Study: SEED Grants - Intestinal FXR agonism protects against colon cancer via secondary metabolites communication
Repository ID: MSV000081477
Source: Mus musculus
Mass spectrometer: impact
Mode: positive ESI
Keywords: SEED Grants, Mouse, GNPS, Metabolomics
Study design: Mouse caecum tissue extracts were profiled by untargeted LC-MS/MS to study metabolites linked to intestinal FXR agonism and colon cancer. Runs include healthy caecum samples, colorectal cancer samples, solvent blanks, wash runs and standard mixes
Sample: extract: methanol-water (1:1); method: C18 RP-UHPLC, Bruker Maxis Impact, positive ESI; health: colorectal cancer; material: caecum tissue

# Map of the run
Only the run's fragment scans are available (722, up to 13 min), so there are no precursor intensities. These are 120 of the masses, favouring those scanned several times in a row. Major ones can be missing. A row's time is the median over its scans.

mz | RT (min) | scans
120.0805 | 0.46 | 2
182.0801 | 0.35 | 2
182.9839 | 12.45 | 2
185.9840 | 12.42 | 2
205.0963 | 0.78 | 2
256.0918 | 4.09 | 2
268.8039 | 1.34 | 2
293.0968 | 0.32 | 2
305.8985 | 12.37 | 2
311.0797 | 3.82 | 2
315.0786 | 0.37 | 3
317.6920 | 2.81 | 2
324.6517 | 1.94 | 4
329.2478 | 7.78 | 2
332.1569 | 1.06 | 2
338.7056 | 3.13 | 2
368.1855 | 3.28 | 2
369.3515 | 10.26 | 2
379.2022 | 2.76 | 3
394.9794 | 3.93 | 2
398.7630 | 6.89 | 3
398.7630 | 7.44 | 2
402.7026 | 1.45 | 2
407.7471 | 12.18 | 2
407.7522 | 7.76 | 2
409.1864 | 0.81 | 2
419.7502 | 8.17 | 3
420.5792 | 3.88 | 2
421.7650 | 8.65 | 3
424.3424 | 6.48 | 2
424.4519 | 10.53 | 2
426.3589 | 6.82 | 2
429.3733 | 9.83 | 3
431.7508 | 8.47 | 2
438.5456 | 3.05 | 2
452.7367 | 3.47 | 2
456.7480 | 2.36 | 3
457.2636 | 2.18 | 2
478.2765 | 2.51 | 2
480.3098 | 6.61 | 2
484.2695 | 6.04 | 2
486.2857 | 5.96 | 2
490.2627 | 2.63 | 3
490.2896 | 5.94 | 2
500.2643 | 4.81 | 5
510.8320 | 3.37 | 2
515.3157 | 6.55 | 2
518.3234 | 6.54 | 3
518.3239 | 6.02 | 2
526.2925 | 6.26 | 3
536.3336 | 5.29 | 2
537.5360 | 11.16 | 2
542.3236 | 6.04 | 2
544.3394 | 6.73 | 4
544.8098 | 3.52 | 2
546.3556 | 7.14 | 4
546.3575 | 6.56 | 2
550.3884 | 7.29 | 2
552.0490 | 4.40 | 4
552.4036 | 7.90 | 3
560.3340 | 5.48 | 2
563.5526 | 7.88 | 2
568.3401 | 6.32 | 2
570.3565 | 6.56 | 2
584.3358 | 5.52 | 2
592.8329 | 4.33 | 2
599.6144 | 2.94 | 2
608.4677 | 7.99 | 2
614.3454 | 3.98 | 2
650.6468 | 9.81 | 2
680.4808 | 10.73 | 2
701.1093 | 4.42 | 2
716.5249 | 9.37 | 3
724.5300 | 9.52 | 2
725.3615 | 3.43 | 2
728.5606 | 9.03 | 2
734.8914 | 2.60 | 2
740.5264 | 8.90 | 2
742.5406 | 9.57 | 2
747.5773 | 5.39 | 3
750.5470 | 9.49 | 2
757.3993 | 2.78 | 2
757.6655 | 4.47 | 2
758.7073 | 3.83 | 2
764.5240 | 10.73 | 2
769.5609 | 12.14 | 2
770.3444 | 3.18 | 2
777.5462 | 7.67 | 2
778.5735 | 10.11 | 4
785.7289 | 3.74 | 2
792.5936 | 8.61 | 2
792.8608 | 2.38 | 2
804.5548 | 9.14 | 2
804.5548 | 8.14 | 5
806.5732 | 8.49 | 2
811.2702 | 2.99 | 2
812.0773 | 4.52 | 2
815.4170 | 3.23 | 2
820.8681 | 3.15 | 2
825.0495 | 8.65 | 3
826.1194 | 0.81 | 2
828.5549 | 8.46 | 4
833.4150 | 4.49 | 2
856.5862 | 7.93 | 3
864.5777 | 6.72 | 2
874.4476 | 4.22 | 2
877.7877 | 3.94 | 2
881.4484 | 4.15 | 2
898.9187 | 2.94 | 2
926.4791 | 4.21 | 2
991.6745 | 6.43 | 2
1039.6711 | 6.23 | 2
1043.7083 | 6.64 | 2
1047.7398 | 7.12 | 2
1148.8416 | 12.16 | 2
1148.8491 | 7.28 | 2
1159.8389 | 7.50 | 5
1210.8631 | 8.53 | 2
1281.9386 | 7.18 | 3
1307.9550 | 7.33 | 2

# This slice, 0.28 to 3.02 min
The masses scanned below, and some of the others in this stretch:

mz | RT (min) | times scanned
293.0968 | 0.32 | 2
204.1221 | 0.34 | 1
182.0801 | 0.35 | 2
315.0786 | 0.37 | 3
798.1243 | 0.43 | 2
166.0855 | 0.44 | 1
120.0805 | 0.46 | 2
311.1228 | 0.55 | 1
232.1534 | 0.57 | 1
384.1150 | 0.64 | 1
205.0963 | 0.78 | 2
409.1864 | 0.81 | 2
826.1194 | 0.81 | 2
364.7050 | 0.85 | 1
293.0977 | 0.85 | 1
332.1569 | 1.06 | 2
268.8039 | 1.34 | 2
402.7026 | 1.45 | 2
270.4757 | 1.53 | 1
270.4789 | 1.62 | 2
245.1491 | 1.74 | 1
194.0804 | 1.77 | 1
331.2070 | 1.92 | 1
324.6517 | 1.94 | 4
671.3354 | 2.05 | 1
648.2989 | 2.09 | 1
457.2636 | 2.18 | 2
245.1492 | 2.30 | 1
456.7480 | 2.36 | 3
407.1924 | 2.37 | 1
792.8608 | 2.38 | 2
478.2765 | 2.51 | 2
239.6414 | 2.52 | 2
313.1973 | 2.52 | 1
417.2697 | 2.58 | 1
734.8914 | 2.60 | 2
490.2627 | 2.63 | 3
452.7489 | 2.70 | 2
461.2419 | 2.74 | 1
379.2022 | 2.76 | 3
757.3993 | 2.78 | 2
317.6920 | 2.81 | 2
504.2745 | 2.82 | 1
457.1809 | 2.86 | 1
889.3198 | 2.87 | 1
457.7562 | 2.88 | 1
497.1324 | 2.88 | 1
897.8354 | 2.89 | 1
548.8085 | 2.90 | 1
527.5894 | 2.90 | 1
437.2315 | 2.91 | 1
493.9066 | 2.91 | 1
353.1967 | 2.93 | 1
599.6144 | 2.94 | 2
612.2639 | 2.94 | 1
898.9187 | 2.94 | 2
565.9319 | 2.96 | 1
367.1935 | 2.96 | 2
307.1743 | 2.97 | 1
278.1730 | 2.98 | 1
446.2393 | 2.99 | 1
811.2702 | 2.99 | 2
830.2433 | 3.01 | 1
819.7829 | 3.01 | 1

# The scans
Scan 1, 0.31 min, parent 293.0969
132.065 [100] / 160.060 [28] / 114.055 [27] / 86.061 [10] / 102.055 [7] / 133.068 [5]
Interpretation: Assigned ions: 160.060 C6H10NO4+, 132.065 C5H10NO3+. Putatively EDTA (C10H16N2O8, [M+H]+): O=C(O)CN(CCN(CC(=O)O)CC(=O)O)CC(=O)O. Belongs to Carboxylic acids and derivatives.

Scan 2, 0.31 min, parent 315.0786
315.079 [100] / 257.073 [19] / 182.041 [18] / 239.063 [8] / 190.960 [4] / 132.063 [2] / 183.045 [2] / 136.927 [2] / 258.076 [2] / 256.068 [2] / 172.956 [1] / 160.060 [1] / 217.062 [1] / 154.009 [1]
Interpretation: Elutes with scan 1, and the two masses fit one molecule, C10H16N2O8, as [M+H]+ there and [M+Na]+ here. [M+Na]+ of C10H16N2O8, probably EDTA, O=C(O)CN(CCN(CC(=O)O)CC(=O)O)CC(=O)O. (p = 0.89). Likely class: Carboxylic acids and derivatives.
Ranked candidates for C10H16N2O8 [M+Na]+: EDTA, O=C(O)CN(CCN(CC(=O)O)CC(=O)O)CC(=O)O, p=0.89; not listed, p=0.11

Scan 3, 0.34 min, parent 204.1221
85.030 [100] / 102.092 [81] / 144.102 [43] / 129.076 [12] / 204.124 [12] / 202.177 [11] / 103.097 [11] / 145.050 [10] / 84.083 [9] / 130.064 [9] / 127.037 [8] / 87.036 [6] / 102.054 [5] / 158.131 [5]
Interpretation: [M]+ of C9H18NO4; a weak lead is Acetylcarnitine, CC(=O)OC(CC(=O)O)C[N+](C)(C)C or something close to it. (p = 0.61)

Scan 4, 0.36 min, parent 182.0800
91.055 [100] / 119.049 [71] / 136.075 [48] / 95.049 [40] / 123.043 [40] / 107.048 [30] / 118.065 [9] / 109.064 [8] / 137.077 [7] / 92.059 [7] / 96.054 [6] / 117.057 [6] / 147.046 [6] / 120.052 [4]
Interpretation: Assigned ions: 136.075 C8H10NO+, 119.049 C8H7O+, 95.049 C6H7O+, 91.055 C7H7+. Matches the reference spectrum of Tyrosine. Formula C9H11NO3, ion [M+H]+, structure NC(Cc1ccc(O)cc1)C(=O)O. (Organic acids and derivatives > Carboxylic acids and derivatives)

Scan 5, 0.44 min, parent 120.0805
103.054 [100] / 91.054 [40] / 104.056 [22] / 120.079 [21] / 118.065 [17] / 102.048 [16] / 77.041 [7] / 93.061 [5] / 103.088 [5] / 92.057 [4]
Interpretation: Ion formula C8H10N+; adduct and structure open. (p = 1.00)

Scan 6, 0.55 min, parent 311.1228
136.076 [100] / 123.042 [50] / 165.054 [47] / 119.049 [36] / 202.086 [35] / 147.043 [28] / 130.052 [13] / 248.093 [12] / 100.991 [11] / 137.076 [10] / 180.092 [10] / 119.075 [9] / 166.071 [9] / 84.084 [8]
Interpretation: Fragment formulas: 165.054 C9H9O3+, 136.076 C8H10NO+, 123.042 C7H7O2+. [M+H]+ of C14H18N2O6, probably Glutamyltyrosine, NC(CCC(=O)NC(Cc1ccc(O)cc1)C(=O)O)C(=O)O. (p = 0.86). Likely class: Carboxylic acids and derivatives.
Ranked candidates for C14H18N2O6 [M+H]+: Glutamyltyrosine, NC(CCC(=O)NC(Cc1ccc(O)cc1)C(=O)O)C(=O)O, p=0.86; not listed, p=0.14

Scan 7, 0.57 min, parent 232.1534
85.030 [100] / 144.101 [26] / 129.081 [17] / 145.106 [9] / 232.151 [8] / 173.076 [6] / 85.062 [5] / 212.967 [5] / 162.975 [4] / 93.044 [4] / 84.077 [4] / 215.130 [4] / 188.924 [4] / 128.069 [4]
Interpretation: Ion formula C11H22NO4+; adduct and structure open. A better scan would help confirm this. (p = 0.95)

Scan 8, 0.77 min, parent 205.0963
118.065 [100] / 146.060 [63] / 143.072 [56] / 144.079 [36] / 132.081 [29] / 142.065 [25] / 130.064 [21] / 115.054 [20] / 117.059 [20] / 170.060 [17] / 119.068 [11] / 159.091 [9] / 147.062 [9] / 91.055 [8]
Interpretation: Assigned product ions: 146.060 C9H8NO+, 144.079 C10H10N+, 118.065 C8H8N+. [M+H]+, C11H12N2O2, NC(Cc1c[nH]c2ccccc12)C(=O)O, Tryptophan [level 2]. (Organoheterocyclic compounds > Indoles and derivatives)

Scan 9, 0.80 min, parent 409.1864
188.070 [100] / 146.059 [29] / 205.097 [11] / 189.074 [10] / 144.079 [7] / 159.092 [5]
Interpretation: Ion formula C22H25N4O4+; adduct and structure open. (p = 0.99) Likely class: Indoles and derivatives.

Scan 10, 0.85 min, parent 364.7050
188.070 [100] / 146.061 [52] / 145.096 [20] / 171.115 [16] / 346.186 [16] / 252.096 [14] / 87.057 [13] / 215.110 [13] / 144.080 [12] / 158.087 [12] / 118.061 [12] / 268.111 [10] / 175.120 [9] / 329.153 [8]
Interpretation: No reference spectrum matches. No confident formula. Small ions: 145.096 C6H13N2O2+, 87.057 C3H7N2O+.

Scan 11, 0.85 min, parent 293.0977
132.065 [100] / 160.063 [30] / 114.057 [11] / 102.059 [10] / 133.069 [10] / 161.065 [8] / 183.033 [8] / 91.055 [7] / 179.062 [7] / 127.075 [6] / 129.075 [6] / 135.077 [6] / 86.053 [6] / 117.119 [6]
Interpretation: Tentatively EDTA, O=C(O)CN(CCN(CC(=O)O)CC(=O)O)CC(=O)O (C10H16N2O8, [M+H]+). (p = 0.64). Likely class: Carboxylic acids and derivatives.
Ranked candidates for C10H16N2O8 [M+H]+: EDTA, O=C(O)CN(CCN(CC(=O)O)CC(=O)O)CC(=O)O, p=0.64; not listed, p=0.36

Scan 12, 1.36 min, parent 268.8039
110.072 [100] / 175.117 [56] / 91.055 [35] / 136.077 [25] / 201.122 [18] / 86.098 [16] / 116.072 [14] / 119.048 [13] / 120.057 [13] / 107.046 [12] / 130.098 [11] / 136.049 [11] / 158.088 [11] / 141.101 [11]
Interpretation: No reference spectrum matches. No confident formula.

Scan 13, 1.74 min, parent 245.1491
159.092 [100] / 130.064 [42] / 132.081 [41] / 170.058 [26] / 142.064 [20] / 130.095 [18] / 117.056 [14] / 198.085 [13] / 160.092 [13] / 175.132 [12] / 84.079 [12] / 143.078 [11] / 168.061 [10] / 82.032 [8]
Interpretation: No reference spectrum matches. Ranked ion formulas (unconfirmed): C11H21N2O4+, score 0.30.

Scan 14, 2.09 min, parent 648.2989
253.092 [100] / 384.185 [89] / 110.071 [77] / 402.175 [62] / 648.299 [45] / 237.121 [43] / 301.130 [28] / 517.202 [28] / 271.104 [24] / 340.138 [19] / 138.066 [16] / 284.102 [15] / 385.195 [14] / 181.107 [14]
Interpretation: Assigned product ions: 138.066 C6H8N3O+, 110.071 C5H8N3+. Likely formula C29H41N7O10 ([M+H]+, ion C29H42N7O10+). (p = 0.86) Likely class: Polypeptides.

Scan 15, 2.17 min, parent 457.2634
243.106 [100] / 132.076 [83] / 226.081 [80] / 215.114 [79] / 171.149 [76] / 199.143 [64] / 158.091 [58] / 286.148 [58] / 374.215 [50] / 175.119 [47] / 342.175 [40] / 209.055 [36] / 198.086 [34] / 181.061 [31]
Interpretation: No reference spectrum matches. No confident formula.

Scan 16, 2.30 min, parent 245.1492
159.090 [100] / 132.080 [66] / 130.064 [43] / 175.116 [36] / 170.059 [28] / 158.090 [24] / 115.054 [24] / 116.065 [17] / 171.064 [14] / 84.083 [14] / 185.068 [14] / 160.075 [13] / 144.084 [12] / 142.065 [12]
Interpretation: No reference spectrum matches. Ranked ion formulas (unconfirmed): C11H21N2O4+, score 0.25.

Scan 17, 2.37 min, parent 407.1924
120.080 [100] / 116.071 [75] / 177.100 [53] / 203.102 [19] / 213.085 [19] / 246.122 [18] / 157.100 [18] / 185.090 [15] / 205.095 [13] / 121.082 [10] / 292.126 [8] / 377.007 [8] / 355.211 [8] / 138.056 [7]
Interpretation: Best ion formula, uncertain: C19H27N4O6+. (p = 0.63).
Ranked candidates for C19H26N4O6 [M+H]+: NCC(=O)NC(Cc1ccccc1)C(=O)NC(CO)C(=O)N1CCCC1C(=O)O, p=0.23; NC(Cc1ccccc1)C(=O)NCC(=O)NC(CO)C(=O)N1CCCC1C(=O)O (in silico), p=0.04; not listed, p=0.73

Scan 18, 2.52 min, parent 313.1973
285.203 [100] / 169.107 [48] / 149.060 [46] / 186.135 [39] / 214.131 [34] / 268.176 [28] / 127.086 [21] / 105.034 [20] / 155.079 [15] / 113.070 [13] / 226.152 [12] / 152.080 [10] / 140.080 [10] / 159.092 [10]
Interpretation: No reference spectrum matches. No confident formula. Losses from the precursor: CO to 285.203, CH3NO to 268.176.

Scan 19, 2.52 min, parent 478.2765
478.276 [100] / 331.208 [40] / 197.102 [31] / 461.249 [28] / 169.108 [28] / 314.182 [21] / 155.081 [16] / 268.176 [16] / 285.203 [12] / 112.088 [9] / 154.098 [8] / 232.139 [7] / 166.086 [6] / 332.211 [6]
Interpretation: Assigned product ions: 461.249 C22H33N6O5+, 331.208 C13H27N6O4+, 314.182 C13H24N5O4+, 169.108 C7H13N4O+. Likely formula C22H35N7O5 ([M+H]+, ion C22H36N7O5+). (p = 0.95). Likely class: Polypeptides.
Ranked candidates for C22H35N7O5 [M+H]+: CC(C)C(NC(=O)CNC(=O)C(N)CCCNC(=N)N)C(=O)NC(Cc1ccccc1)C(=O)O (in silico), p=0.17; not listed, p=0.83

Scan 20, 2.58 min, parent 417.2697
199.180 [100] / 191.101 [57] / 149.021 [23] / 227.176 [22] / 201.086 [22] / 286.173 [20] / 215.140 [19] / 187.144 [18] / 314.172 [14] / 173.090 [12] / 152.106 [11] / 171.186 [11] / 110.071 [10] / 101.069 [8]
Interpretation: Likely formula C19H36N4O6 ([M+H]+, ion C19H37N4O6+). (p = 0.89) Likely class: Polypeptides. A better scan would help confirm this.

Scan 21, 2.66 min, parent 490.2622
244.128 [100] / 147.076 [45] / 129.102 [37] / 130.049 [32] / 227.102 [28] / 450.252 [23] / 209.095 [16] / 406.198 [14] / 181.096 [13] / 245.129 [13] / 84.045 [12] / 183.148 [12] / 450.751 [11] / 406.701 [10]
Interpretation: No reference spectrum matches. No confident formula. Small ions: 84.045 C4H6NO+.

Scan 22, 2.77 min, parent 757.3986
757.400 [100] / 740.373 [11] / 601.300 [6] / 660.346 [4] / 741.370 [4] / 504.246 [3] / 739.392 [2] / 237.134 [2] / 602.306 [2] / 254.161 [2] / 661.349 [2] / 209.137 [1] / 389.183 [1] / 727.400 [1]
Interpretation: [M+H]+ of C35H52N10O9; a weak lead is [des-Phe(8), des-Arg(9)]-bradykinin, N=C(N)NCCCC(N)C(=O)N1CCCC1C(=O)N1CCCC1C(=O)NCC(=O)NC(Cc1ccccc1)C(=O)NC(CO)C(=O)N1CCCC1C(=O)O or something close to it. A better scan would help confirm this. (p = 0.62)

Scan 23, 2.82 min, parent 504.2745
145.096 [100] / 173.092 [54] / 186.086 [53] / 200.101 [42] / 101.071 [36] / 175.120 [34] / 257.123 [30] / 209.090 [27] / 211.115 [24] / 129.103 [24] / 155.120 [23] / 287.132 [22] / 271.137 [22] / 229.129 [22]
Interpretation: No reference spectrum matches. No confident formula. Small ions: 145.096 C6H13N2O2+, 101.071 C4H9N2O+.

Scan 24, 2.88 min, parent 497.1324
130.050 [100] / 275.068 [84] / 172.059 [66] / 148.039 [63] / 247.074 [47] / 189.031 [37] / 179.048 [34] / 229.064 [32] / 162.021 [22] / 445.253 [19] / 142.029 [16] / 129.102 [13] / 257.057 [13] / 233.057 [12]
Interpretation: Likely formula C20H24N4O9S ([M+H]+, ion C20H25N4O9S+). (p = 0.77). Likely class: Carboxylic acids and derivatives.
Ranked candidates for C20H24N4O9S [M+H]+: CC(=O)NC(CCC(=O)NC(CSC(=O)c1ccccc1NC=O)C(=O)NCC(=O)O)C(=O)O (in silico), p=0.10; not listed, p=0.90

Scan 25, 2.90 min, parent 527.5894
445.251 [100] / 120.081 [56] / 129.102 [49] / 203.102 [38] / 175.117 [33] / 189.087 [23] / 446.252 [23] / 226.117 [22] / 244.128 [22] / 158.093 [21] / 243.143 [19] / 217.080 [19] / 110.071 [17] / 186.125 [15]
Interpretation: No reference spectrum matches. No confident formula.

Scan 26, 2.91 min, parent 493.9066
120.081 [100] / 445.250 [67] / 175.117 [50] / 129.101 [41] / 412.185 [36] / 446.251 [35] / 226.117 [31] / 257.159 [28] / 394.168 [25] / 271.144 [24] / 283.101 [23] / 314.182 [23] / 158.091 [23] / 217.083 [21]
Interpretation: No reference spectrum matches. No confident formula.

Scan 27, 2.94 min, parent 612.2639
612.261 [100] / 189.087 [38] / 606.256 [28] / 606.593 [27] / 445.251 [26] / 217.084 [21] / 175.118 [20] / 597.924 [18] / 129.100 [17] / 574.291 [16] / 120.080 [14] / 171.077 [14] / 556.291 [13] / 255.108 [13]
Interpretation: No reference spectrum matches. No confident formula.

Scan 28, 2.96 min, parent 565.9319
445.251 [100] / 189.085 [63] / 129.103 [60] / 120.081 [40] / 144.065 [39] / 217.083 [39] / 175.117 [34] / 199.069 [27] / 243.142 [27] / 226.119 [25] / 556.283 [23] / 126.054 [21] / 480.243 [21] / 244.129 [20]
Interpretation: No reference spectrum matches. No confident formula.

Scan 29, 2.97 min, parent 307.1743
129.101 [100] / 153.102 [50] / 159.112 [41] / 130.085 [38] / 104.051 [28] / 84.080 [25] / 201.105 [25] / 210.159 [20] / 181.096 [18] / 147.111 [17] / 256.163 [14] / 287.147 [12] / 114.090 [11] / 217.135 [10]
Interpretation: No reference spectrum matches. No confident formula. Small ions: 84.080 C5H10N+. Possible markers: 84.080 (lysine or pipecolate immonium).

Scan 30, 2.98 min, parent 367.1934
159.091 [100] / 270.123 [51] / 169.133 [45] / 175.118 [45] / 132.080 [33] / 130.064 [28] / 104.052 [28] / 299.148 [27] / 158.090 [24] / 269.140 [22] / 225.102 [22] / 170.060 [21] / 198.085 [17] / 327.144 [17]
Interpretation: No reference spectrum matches. No confident formula.

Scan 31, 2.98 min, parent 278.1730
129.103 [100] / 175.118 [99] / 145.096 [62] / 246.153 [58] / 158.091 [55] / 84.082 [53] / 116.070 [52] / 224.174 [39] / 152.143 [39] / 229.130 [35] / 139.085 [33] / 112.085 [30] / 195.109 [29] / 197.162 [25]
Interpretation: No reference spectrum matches. No confident formula. Small ions: 116.070 C5H10NO2+, 84.082 C5H10N+. Possible markers: 84.082 (lysine or pipecolate immonium).

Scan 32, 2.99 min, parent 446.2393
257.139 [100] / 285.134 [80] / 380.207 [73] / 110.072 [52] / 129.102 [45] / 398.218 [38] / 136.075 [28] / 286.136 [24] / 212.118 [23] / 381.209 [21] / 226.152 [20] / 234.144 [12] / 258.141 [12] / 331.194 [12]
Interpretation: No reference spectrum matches. No confident formula.

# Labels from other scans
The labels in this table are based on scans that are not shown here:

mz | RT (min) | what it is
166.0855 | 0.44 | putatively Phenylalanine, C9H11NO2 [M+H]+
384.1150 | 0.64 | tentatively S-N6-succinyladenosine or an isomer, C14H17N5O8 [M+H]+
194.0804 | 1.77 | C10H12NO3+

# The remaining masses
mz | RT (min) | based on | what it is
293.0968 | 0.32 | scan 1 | putatively EDTA, C10H16N2O8 [M+H]+, usually a lab contaminant
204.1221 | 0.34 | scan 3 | tentatively Acetylcarnitine or an isomer, C9H18NO4 [M]+
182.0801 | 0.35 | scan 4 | putatively Tyrosine, C9H11NO3 [M+H]+
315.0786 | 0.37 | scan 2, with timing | probably [M+Na]+ of the molecule that gives 293.0968 (putatively EDTA), usually a lab contaminant
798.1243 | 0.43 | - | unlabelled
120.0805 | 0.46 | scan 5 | C8H10N+
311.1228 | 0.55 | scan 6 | likely Glutamyltyrosine, C14H18N2O6 [M+H]+
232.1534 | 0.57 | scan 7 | probably C11H22NO4+
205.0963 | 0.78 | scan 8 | putatively Tryptophan, C11H12N2O2 [M+H]+
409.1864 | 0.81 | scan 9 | C22H25N4O4+
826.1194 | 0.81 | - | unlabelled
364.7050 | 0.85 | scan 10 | unlabelled
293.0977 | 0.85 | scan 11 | tentatively EDTA, C10H16N2O8 [M+H]+, usually a lab contaminant
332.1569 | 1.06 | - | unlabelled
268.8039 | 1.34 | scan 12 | unlabelled
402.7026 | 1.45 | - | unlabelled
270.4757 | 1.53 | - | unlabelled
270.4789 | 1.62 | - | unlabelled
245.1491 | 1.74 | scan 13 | unlabelled
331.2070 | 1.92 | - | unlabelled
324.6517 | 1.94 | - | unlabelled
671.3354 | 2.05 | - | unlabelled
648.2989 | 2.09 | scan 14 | probably C29H41N7O10 [M+H]+
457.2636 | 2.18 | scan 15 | unlabelled
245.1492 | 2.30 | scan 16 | unlabelled
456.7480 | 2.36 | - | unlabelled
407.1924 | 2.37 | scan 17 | tentatively C19H27N4O6+
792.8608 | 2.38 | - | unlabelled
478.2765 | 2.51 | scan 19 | probably C22H35N7O5 [M+H]+
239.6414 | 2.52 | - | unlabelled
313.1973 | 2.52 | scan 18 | unlabelled
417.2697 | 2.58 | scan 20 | probably C19H36N4O6 [M+H]+
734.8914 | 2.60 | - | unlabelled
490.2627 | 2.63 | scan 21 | unlabelled
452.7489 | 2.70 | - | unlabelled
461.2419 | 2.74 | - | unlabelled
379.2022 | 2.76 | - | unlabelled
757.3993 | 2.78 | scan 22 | tentatively [des-Phe(8), des-Arg(9)]-bradykinin or an isomer, C35H52N10O9 [M+H]+
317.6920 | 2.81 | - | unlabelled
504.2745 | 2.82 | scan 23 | unlabelled
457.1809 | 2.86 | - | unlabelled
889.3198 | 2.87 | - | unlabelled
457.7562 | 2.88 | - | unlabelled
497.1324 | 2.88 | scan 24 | probably C20H24N4O9S [M+H]+
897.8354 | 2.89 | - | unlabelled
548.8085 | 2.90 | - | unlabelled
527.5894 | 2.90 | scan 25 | unlabelled
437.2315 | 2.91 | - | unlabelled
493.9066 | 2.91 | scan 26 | unlabelled
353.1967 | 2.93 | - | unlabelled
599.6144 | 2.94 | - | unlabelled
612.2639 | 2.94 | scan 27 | unlabelled
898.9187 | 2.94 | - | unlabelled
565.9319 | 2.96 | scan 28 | unlabelled
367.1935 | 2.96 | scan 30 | unlabelled
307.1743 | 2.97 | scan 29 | unlabelled
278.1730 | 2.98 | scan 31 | unlabelled
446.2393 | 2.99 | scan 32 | unlabelled
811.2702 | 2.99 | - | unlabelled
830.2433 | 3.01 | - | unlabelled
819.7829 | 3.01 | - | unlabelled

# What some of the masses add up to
- At 0.32 min, 2 masses probably come from one molecule, putatively EDTA (C10H16N2O8), usually a lab contaminant: 293.0968 [M+H]+ and 315.0786 [M+Na]+.